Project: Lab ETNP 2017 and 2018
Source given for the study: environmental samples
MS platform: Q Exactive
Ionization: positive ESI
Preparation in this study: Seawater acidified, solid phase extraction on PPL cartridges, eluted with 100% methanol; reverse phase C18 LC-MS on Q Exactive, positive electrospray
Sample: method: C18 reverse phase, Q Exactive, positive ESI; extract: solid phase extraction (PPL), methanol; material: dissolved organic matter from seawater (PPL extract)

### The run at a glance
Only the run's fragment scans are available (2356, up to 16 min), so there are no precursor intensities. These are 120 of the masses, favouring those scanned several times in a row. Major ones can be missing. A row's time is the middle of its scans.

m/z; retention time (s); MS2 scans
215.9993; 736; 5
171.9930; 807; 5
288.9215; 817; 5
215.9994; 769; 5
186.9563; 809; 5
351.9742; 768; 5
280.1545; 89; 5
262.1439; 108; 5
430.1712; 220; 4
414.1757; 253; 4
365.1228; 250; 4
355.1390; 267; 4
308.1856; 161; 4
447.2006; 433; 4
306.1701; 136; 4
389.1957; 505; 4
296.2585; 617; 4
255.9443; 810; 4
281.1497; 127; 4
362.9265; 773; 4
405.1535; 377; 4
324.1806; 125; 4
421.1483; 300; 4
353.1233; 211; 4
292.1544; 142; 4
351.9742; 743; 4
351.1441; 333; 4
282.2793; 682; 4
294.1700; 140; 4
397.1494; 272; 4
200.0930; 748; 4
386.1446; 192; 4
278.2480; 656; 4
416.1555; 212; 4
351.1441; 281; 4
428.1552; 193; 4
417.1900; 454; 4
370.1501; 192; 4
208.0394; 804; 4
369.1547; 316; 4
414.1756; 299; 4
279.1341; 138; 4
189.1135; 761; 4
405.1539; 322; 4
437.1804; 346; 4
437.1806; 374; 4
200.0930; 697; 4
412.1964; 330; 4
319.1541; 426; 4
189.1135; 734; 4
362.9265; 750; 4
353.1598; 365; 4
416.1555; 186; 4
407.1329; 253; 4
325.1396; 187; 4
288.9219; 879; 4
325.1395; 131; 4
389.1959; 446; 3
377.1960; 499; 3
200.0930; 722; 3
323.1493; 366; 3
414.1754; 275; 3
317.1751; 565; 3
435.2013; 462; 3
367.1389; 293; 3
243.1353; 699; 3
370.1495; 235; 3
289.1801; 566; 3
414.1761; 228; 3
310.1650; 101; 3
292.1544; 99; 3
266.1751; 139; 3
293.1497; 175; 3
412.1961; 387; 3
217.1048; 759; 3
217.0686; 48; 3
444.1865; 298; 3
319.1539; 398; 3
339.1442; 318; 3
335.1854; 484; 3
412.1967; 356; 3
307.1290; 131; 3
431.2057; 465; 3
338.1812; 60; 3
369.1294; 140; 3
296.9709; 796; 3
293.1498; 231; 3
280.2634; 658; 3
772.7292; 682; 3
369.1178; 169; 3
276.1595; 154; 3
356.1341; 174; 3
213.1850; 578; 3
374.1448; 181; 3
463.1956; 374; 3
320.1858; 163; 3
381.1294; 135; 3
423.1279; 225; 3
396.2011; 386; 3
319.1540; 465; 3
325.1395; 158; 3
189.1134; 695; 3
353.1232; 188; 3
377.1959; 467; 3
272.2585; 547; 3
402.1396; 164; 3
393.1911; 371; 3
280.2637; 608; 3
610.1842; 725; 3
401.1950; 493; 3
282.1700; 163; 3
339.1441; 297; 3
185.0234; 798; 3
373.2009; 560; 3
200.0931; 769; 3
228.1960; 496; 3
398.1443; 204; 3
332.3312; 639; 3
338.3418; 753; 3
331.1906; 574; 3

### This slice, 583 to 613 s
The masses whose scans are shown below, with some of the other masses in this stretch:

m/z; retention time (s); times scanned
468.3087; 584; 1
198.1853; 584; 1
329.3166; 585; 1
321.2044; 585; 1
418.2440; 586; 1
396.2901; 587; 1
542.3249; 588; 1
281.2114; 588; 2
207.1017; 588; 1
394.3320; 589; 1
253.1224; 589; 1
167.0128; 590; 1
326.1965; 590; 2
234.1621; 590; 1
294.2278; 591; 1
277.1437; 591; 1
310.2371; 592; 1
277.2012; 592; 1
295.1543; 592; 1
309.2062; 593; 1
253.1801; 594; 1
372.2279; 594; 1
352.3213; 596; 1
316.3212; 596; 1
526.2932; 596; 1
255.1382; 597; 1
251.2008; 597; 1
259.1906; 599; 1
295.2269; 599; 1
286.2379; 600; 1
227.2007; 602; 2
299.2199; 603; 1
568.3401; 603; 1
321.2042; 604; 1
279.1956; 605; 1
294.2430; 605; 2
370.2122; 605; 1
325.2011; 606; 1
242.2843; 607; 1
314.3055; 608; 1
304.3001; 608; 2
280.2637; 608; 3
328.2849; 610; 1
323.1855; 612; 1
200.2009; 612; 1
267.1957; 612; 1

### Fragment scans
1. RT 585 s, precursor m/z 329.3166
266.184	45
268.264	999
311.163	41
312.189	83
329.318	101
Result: [M+H]+ of C19H40N2O2; a weak lead is N,N-dimethyl-3-(tetradecanoylamino)propan-1-amine oxide, CCCCCCCCCCCCCC(=O)NCCC[N+](C)(C)[O-] or something close to it. Estimated probability 0.50.
Peak assignments: 268.264 = C17H34NO+ loss of C2H7NO; 329.318 = C19H41N2O2+ (precursor)
Structure candidates for C19H40N2O2 [M+H]+, most likely first: N,N-dimethyl-3-(tetradecanoylamino)propan-1-amine oxide, CCCCCCCCCCCCCC(=O)NCCC[N+](C)(C)[O-]: 30%; something else: 70%

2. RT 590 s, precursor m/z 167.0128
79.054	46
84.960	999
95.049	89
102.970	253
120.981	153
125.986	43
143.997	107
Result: Reads as inorganic or metal-containing ion. Estimated probability 0.80.

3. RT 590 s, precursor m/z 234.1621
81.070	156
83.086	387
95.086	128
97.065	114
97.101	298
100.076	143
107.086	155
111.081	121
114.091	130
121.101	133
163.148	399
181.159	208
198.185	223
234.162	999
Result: Tentative composition C12H25ClNO+. Estimated probability 0.79.
Peak assignments: 81.070 = C6H9+; 83.086 = C6H11+ loss of C6H14ClNO; 95.086 = C7H11+; 97.065 = C6H9O+; 97.101 = C7H13+ loss of C5H12ClNO; 100.076 = C5H10NO+ loss of C7H15Cl; 107.086 = C8H11+; 111.081 = C7H11O+; 114.091 = C6H12NO+ loss of C6H13Cl; 121.101 = C9H13+; 198.185 = C12H24NO+ loss of HCl; 234.162 = C12H25ClNO+ (precursor)

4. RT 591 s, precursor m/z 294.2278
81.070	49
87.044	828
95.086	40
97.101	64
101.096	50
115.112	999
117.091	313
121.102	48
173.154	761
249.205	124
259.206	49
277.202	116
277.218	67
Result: C14H32NO5+; most likely C14H28O5 as [M+NH4]+. No structure assigned. Estimated probability 0.97.
Peak assignments: 81.070 = C6H9+; 87.044 = C4H7O2+; 95.086 = C7H11+; 97.101 = C7H13+; 101.096 = C6H13O+ loss of C8H19NO4; 115.112 = C7H15O+ loss of C7H17NO4; 117.091 = C6H13O2+ loss of C8H19NO3; 121.102 = C9H13+; 173.154 = C10H21O2+ loss of C4H11NO3; 249.205 = C13H29O4+ loss of CH3NO; 277.202 = C14H29O5+ loss of NH3

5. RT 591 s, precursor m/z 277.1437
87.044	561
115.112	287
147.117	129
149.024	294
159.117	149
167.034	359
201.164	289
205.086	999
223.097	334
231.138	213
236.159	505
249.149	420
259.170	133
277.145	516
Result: Composition C16H21O4+; not identified further. Estimated probability 0.93.
Peak assignments: 87.044 = C4H7O2+ loss of C12H14O2; 115.112 = C7H15O+ loss of C9H6O3; 147.117 = C11H15+ loss of C5H6O4; 149.024 = C8H5O3+ loss of C8H16O; 159.117 = C12H15+ loss of C4H6O4; 167.034 = C8H7O4+ loss of C8H14; 205.086 = C12H13O3+ loss of C4H8O; 223.097 = C12H15O4+ loss of C4H6; 231.138 = C15H19O2+ loss of CH2O2; 249.149 = C15H21O3+ loss of CO; 277.145 = C16H21O4+ (precursor)

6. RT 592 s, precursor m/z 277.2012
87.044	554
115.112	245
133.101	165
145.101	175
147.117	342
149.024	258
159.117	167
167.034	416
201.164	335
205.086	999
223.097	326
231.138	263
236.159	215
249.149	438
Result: Appears at about the same time as scan 4, and the two masses fit one molecule, C14H28O5, as [M+NH4]+ there and [M+H]+ here. The ion is then C14H29O5+.

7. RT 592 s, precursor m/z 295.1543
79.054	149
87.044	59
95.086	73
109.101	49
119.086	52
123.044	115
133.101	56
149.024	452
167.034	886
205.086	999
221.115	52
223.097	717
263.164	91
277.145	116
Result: C16H23O5+; most likely C16H22O5 as [M+H]+. No structure assigned. Estimated probability 0.99.
Peak assignments: 79.054 = C6H7+; 87.044 = C4H7O2+; 95.086 = C7H11+; 109.101 = C8H13+ loss of C8H10O5; 119.086 = C9H11+ loss of C7H12O5; 123.044 = C7H7O2+ loss of C9H16O3; 133.101 = C10H13+ loss of C6H10O5; 149.024 = C8H5O3+ loss of C8H18O2; 167.034 = C8H7O4+ loss of C8H16O; 205.086 = C12H13O3+ loss of C4H10O2; 223.097 = C12H15O4+ loss of C4H8O

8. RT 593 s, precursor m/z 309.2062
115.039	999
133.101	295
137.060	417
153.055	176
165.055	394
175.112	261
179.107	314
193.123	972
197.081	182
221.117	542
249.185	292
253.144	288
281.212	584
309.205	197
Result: Composition C18H29O4+; not identified further. Estimated probability 1.00.
Peak assignments: 115.039 = C5H7O3+ loss of C13H22O; 133.101 = C10H13+ loss of C8H16O4; 137.060 = C8H9O2+ loss of C10H20O2; 153.055 = C8H9O3+ loss of C10H20O; 165.055 = C9H9O3+ loss of C9H20O; 175.112 = C12H15O+ loss of C6H14O3; 179.107 = C11H15O2+ loss of C7H14O2; 193.123 = C12H17O2+ loss of C6H12O2; 197.081 = C10H13O4+ loss of C8H16; 221.117 = C13H17O3+ loss of C5H12O; 249.185 = C16H25O2+ loss of C2H4O2; 253.144 = C14H21O4+ loss of C4H8; 281.212 = C17H29O3+ loss of CO; 309.205 = C18H29O4+ (precursor)

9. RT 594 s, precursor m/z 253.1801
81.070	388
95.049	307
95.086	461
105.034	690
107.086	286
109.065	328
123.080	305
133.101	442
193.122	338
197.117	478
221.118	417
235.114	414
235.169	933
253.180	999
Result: Composition C15H25O3+; not identified further. Estimated probability 1.00.
Peak assignments: 81.070 = C6H9+ loss of C9H16O3; 95.049 = C6H7O+ loss of C9H18O2; 95.086 = C7H11+ loss of C8H14O3; 105.034 = C7H5O+; 107.086 = C8H11+ loss of C7H14O3; 109.065 = C7H9O+ loss of C8H16O2; 123.080 = C8H11O+ loss of C7H14O2; 133.101 = C10H13+ loss of C5H12O3; 193.122 = C12H17O2+ loss of C3H8O; 197.117 = C11H17O3+ loss of C4H8; 235.169 = C15H23O2+ loss of H2O; 253.180 = C15H25O3+ (precursor)

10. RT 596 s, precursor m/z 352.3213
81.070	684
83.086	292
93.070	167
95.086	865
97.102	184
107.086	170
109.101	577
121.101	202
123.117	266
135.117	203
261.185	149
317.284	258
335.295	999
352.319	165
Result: Tentatively the lipid FA 22:3 (C22H38O2, [M+NH4]+). Estimated probability 0.54.
Peak assignments: 81.070 = C6H9+; 83.086 = C6H11+; 93.070 = C7H9+; 95.086 = C7H11+; 97.102 = C7H13+; 107.086 = C8H11+; 109.101 = C8H13+; 121.101 = C9H13+; 123.117 = C9H15+; 135.117 = C10H15+; 317.284 = C22H37O+ loss of H2O + NH3; 335.295 = C22H39O2+ loss of NH3; 352.319 = C22H42NO2+ (precursor)

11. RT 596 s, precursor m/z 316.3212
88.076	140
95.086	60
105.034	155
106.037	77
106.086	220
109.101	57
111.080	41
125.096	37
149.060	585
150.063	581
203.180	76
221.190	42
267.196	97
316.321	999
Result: Composition C19H42NO2+; not identified further.

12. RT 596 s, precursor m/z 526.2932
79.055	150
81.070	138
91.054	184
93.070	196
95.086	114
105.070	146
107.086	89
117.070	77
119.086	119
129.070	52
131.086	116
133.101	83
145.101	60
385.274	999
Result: LPE 22:6, C27H44NO7P, [M+H]+; lysophosphatidylethanolamine by its class-specific fragments.
Peak assignments: 79.055 = C6H7+; 81.070 = C6H9+; 91.054 = C7H7+; 93.070 = C7H9+; 95.086 = C7H11+; 105.070 = C8H9+; 107.086 = C8H11+; 117.070 = C9H9+; 119.086 = C9H11+; 129.070 = C10H9+; 131.086 = C10H11+; 133.101 = C10H13+; 145.101 = C11H13+; 385.274 = C25H37O3+ loss of C2H8NO4P

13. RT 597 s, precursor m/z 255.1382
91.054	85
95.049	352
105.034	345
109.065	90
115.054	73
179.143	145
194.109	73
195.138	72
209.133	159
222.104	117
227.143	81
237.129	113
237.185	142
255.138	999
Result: Composition C17H19O2+; not identified further. Estimated probability 1.00.
Peak assignments: 91.054 = C7H7+ loss of C10H12O2; 95.049 = C6H7O+ loss of C11H12O; 105.034 = C7H5O+ loss of C10H14O; 109.065 = C7H9O+ loss of C10H10O; 115.054 = C9H7+ loss of C8H12O2; 194.109 = C15H14+•; 209.133 = C16H17+ loss of CH2O2; 222.104 = C16H14O+•; 227.143 = C16H19O+ loss of CO; 255.138 = C17H19O2+ (precursor)

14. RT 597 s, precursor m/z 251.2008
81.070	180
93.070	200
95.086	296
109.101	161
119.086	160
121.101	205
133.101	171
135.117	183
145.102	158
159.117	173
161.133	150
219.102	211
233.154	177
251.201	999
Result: Composition C16H27O2+; not identified further. Estimated probability 1.00.
Peak assignments: 81.070 = C6H9+ loss of C10H18O2; 93.070 = C7H9+ loss of C9H18O2; 95.086 = C7H11+ loss of C9H16O2; 109.101 = C8H13+ loss of C8H14O2; 119.086 = C9H11+ loss of C7H16O2; 121.101 = C9H13+ loss of C7H14O2; 133.101 = C10H13+ loss of C6H14O2; 135.117 = C10H15+ loss of C6H12O2; 161.133 = C12H17+ loss of C4H10O2; 251.201 = C16H27O2+ (precursor)

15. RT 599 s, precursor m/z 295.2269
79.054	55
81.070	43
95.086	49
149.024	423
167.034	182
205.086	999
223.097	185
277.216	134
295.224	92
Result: C18H31O3+; most likely C18H30O3 as [M+H]+. No structure assigned. Much of the strong signal is not assigned to this ion.

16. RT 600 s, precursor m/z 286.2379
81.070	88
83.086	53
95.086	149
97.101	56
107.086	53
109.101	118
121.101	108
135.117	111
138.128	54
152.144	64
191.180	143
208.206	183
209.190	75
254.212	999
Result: Composition C16H32NO3+; not identified further. Estimated probability 1.00.
Peak assignments: 81.070 = C6H9+; 83.086 = C6H11+; 95.086 = C7H11+ loss of C9H21NO3; 97.101 = C7H13+ loss of C9H19NO3; 107.086 = C8H11+; 109.101 = C8H13+ loss of C8H19NO3; 121.101 = C9H13+; 135.117 = C10H15+; 138.128 = C9H16N+ loss of C7H16O3; 152.144 = C10H18N+ loss of C6H14O3; 191.180 = C14H23+; 208.206 = C14H26N+ loss of C2H6O3; 209.190 = C14H25O+ loss of C2H7NO2; 254.212 = C15H28NO2+ loss of CH4O

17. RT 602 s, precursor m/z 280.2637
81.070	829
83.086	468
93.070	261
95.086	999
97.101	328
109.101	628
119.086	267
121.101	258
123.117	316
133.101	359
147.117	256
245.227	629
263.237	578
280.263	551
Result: Composition C18H34NO+; not identified further. Estimated probability 0.99. Class: Fatty Acyls.
Peak assignments: 81.070 = C6H9+ loss of C12H25NO; 83.086 = C6H11+ loss of C12H23NO; 93.070 = C7H9+ loss of C11H25NO; 95.086 = C7H11+ loss of C11H23NO; 97.101 = C7H13+ loss of C11H21NO; 109.101 = C8H13+ loss of C10H21NO; 119.086 = C9H11+; 121.101 = C9H13+ loss of C9H21NO; 123.117 = C9H15+ loss of C9H19NO; 133.101 = C10H13+; 147.117 = C11H15+; 245.227 = C18H29+ loss of H2O + NH3; 263.237 = C18H31O+ loss of NH3; 280.263 = C18H34NO+ (precursor)

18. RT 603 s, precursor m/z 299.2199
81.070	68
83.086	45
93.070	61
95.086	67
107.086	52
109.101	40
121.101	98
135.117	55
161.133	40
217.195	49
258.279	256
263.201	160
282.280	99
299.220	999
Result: C15H32NaO4+; most likely C15H32O4 as [M+Na]+. No structure assigned. Another ion of the same compound would help confirm this. Estimated probability 0.88.
Peak assignments: 81.070 = C6H9+; 83.086 = C6H11+; 93.070 = C7H9+; 95.086 = C7H11+; 107.086 = C8H11+; 109.101 = C8H13+; 121.101 = C9H13+; 135.117 = C10H15+; 161.133 = C12H17+; 299.220 = C15H32NaO4+ (precursor)

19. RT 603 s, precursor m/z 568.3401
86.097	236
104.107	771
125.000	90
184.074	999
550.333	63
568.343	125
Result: Level 3: LPC 22:6 | C30H50NO7P | [M+H]+. Double-bond position and branching are not determined.
Peak assignments: 86.097 = C5H12N+; 104.107 = C5H14NO+; 125.000 = C2H6O4P+; 184.074 = C5H15NO4P+; 568.343 = C30H51NO7P+ (precursor)

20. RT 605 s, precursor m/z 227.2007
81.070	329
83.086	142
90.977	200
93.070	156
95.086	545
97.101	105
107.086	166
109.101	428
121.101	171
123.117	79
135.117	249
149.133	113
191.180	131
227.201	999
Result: Composition C14H27O2+; not identified further. Estimated probability 1.00.
Peak assignments: 81.070 = C6H9+ loss of C8H18O2; 83.086 = C6H11+ loss of C8H16O2; 93.070 = C7H9+; 95.086 = C7H11+ loss of C7H16O2; 97.101 = C7H13+ loss of C7H14O2; 107.086 = C8H11+; 109.101 = C8H13+ loss of C6H14O2; 121.101 = C9H13+; 123.117 = C9H15+ loss of C5H12O2; 149.133 = C11H17+; 191.180 = C14H23+ loss of 2 H2O; 227.201 = C14H27O2+ (precursor)

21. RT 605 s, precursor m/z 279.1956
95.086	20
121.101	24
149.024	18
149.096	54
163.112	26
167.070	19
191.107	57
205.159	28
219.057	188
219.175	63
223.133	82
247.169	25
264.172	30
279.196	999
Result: C17H27O3+; most likely C17H26O3 as [M+H]+. No structure assigned. Estimated probability 0.90.
Peak assignments: 95.086 = C7H11+ loss of C10H16O3; 121.101 = C9H13+ loss of C8H14O3; 149.096 = C10H13O+ loss of C7H14O2; 163.112 = C11H15O+ loss of C6H12O2; 167.070 = C9H11O3+ loss of C8H16; 191.107 = C12H15O2+ loss of C5H12O; 205.159 = C14H21O+ loss of C3H6O2; 219.175 = C15H23O+ loss of C2H4O2; 223.133 = C13H19O3+ loss of C4H8; 247.169 = C16H23O2+ loss of CH4O; 264.172 = C16H24O3+•; 279.196 = C17H27O3+ (precursor)

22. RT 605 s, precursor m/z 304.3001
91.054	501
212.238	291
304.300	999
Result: [M]+ of C21H38N: Benzododecinium, CCCCCCCCCCCC[N+](C)(C)Cc1ccccc1, or an isomer much like it. Estimated probability 0.97. Class: Benzene and substituted derivatives.
Peak assignments: 91.054 = C7H7+; 212.238 = C14H30N+ loss of C7H8; 304.300 = C21H38N+ (precursor)

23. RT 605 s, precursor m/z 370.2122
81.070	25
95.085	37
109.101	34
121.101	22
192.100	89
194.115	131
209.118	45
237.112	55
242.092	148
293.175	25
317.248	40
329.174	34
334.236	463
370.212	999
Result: Tentative composition C18H34ClNNaO3+. Estimated probability 0.61.
Peak assignments: 81.070 = C6H9+; 95.085 = C7H11+; 109.101 = C8H13+; 121.101 = C9H13+; 192.100 = C9H15NNaO2+ loss of C9H19ClO; 194.115 = C9H17NNaO2+ loss of C9H17ClO; 242.092 = C10H18ClNNaO2+ loss of C8H16O; 334.236 = C18H33NNaO3+ loss of HCl; 370.212 = C18H34ClNNaO3+ (precursor)

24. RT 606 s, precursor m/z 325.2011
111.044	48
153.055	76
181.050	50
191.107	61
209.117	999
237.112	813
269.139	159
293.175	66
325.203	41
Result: Tentative composition C18H29O5+. Estimated probability 0.84.
Peak assignments: 111.044 = C6H7O2+; 153.055 = C8H9O3+ loss of C10H20O2; 181.050 = C9H9O4+ loss of C9H20O; 191.107 = C12H15O2+ loss of C6H14O3; 209.117 = C12H17O3+ loss of C6H12O2; 237.112 = C13H17O4+ loss of C5H12O; 269.139 = C14H21O5+ loss of C4H8; 293.175 = C17H25O4+ loss of CH4O; 325.203 = C18H29O5+ (precursor)

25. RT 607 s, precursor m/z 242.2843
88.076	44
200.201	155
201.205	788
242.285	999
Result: Composition C16H36N+; not identified further.

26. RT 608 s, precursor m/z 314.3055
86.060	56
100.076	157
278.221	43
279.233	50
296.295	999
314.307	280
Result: Tentatively the lipid SPB 19:1;O2 (C19H39NO2, [M+H]+). Estimated probability 0.58.
Peak assignments: 86.060 = C4H8NO+; 100.076 = C5H10NO+; 296.295 = C19H38NO+ loss of H2O; 314.307 = C19H40NO2+ (precursor)

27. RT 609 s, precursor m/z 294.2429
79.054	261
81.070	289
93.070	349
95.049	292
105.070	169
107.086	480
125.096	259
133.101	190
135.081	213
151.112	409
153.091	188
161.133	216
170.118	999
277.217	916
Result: Composition C18H32NO2+; not identified further. Estimated probability 0.93.
Peak assignments: 79.054 = C6H7+; 81.070 = C6H9+; 93.070 = C7H9+; 95.049 = C6H7O+ loss of C12H25NO; 105.070 = C8H9+ loss of C10H23NO2; 107.086 = C8H11+ loss of C10H21NO2; 125.096 = C8H13O+ loss of C10H19NO; 133.101 = C10H13+ loss of C8H19NO2; 135.081 = C9H11O+ loss of C9H21NO; 151.112 = C10H15O+ loss of C8H17NO; 153.091 = C9H13O2+ loss of C9H19N; 161.133 = C12H17+ loss of C6H15NO2; 170.118 = C9H16NO2+ loss of C9H16; 277.217 = C18H29O2+ loss of NH3

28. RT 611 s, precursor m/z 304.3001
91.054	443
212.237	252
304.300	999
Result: Composition C21H38N+; not identified further. Estimated probability 1.00. Class: Benzene and substituted derivatives.
Peak assignments: 91.054 = C7H7+; 212.237 = C14H30N+ loss of C7H8; 304.300 = C21H38N+ (precursor)

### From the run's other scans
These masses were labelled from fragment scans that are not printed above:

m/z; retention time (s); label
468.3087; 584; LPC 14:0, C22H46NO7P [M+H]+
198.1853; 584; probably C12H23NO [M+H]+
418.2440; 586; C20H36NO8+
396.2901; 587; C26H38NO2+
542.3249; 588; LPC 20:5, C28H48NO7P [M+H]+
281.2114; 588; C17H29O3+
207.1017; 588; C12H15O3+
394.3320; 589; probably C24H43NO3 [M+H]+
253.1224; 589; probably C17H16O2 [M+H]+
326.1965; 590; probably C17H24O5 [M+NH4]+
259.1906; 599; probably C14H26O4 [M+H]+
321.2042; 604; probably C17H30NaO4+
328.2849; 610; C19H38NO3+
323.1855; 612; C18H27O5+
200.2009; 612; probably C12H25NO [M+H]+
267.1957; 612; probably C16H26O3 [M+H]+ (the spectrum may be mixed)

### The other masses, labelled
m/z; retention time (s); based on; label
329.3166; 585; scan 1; tentatively N,N-dimethyl-3-(tetradecanoylamino)propan-1-amine oxide or an isomer, C19H40N2O2 [M+H]+, usually a lab contaminant
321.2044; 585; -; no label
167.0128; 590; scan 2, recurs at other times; probably an inorganic or metal-containing ion (perhaps background, or a peak's tail)
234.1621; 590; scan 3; tentatively C12H25ClNO+
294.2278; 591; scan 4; probably C14H28O5 [M+NH4]+
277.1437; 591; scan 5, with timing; probably [M+H-H2O]+ of the molecule that gives 295.1543 (C16H22O5)
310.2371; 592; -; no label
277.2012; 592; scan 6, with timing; probably [M+H]+ of the molecule that gives 294.2278 (C14H28O5)
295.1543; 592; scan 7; probably C16H22O5 [M+H]+
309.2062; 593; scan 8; C18H29O4+
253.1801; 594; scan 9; C15H25O3+
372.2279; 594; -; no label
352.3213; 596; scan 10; tentatively FA 22:3, C22H38O2 [M+NH4]+
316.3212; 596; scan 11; probably C19H42NO2+
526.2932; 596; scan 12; LPE 22:6, C27H44NO7P [M+H]+
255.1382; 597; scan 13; C17H19O2+
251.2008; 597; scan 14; C16H27O2+
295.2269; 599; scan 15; probably C18H30O3 [M+H]+ (the spectrum may be mixed)
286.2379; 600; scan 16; C16H32NO3+
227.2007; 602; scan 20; C14H27O2+
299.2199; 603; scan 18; probably C15H32O4 [M+Na]+
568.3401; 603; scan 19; LPC 22:6, C30H50NO7P [M+H]+
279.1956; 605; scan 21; probably C17H26O3 [M+H]+
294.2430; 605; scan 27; C18H32NO2+
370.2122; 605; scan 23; tentatively C18H34ClNNaO3+
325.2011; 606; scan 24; tentatively C18H29O5+
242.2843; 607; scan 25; probably C16H36N+
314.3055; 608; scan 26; tentatively SPB 19:1;O2, C19H39NO2 [M+H]+
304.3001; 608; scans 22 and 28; Benzododecinium or an isomer, C21H38N [M]+, usually a lab contaminant
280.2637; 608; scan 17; C18H34NO+

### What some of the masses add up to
- At 591 s, 2 masses probably come from one molecule, C14H28O5: 294.2278 [M+NH4]+ and 277.2012 [M+H]+.
- At 592 s, 2 masses probably come from one molecule, C16H22O5: 295.1543 [M+H]+ and 277.1437 [M+H-H2O]+.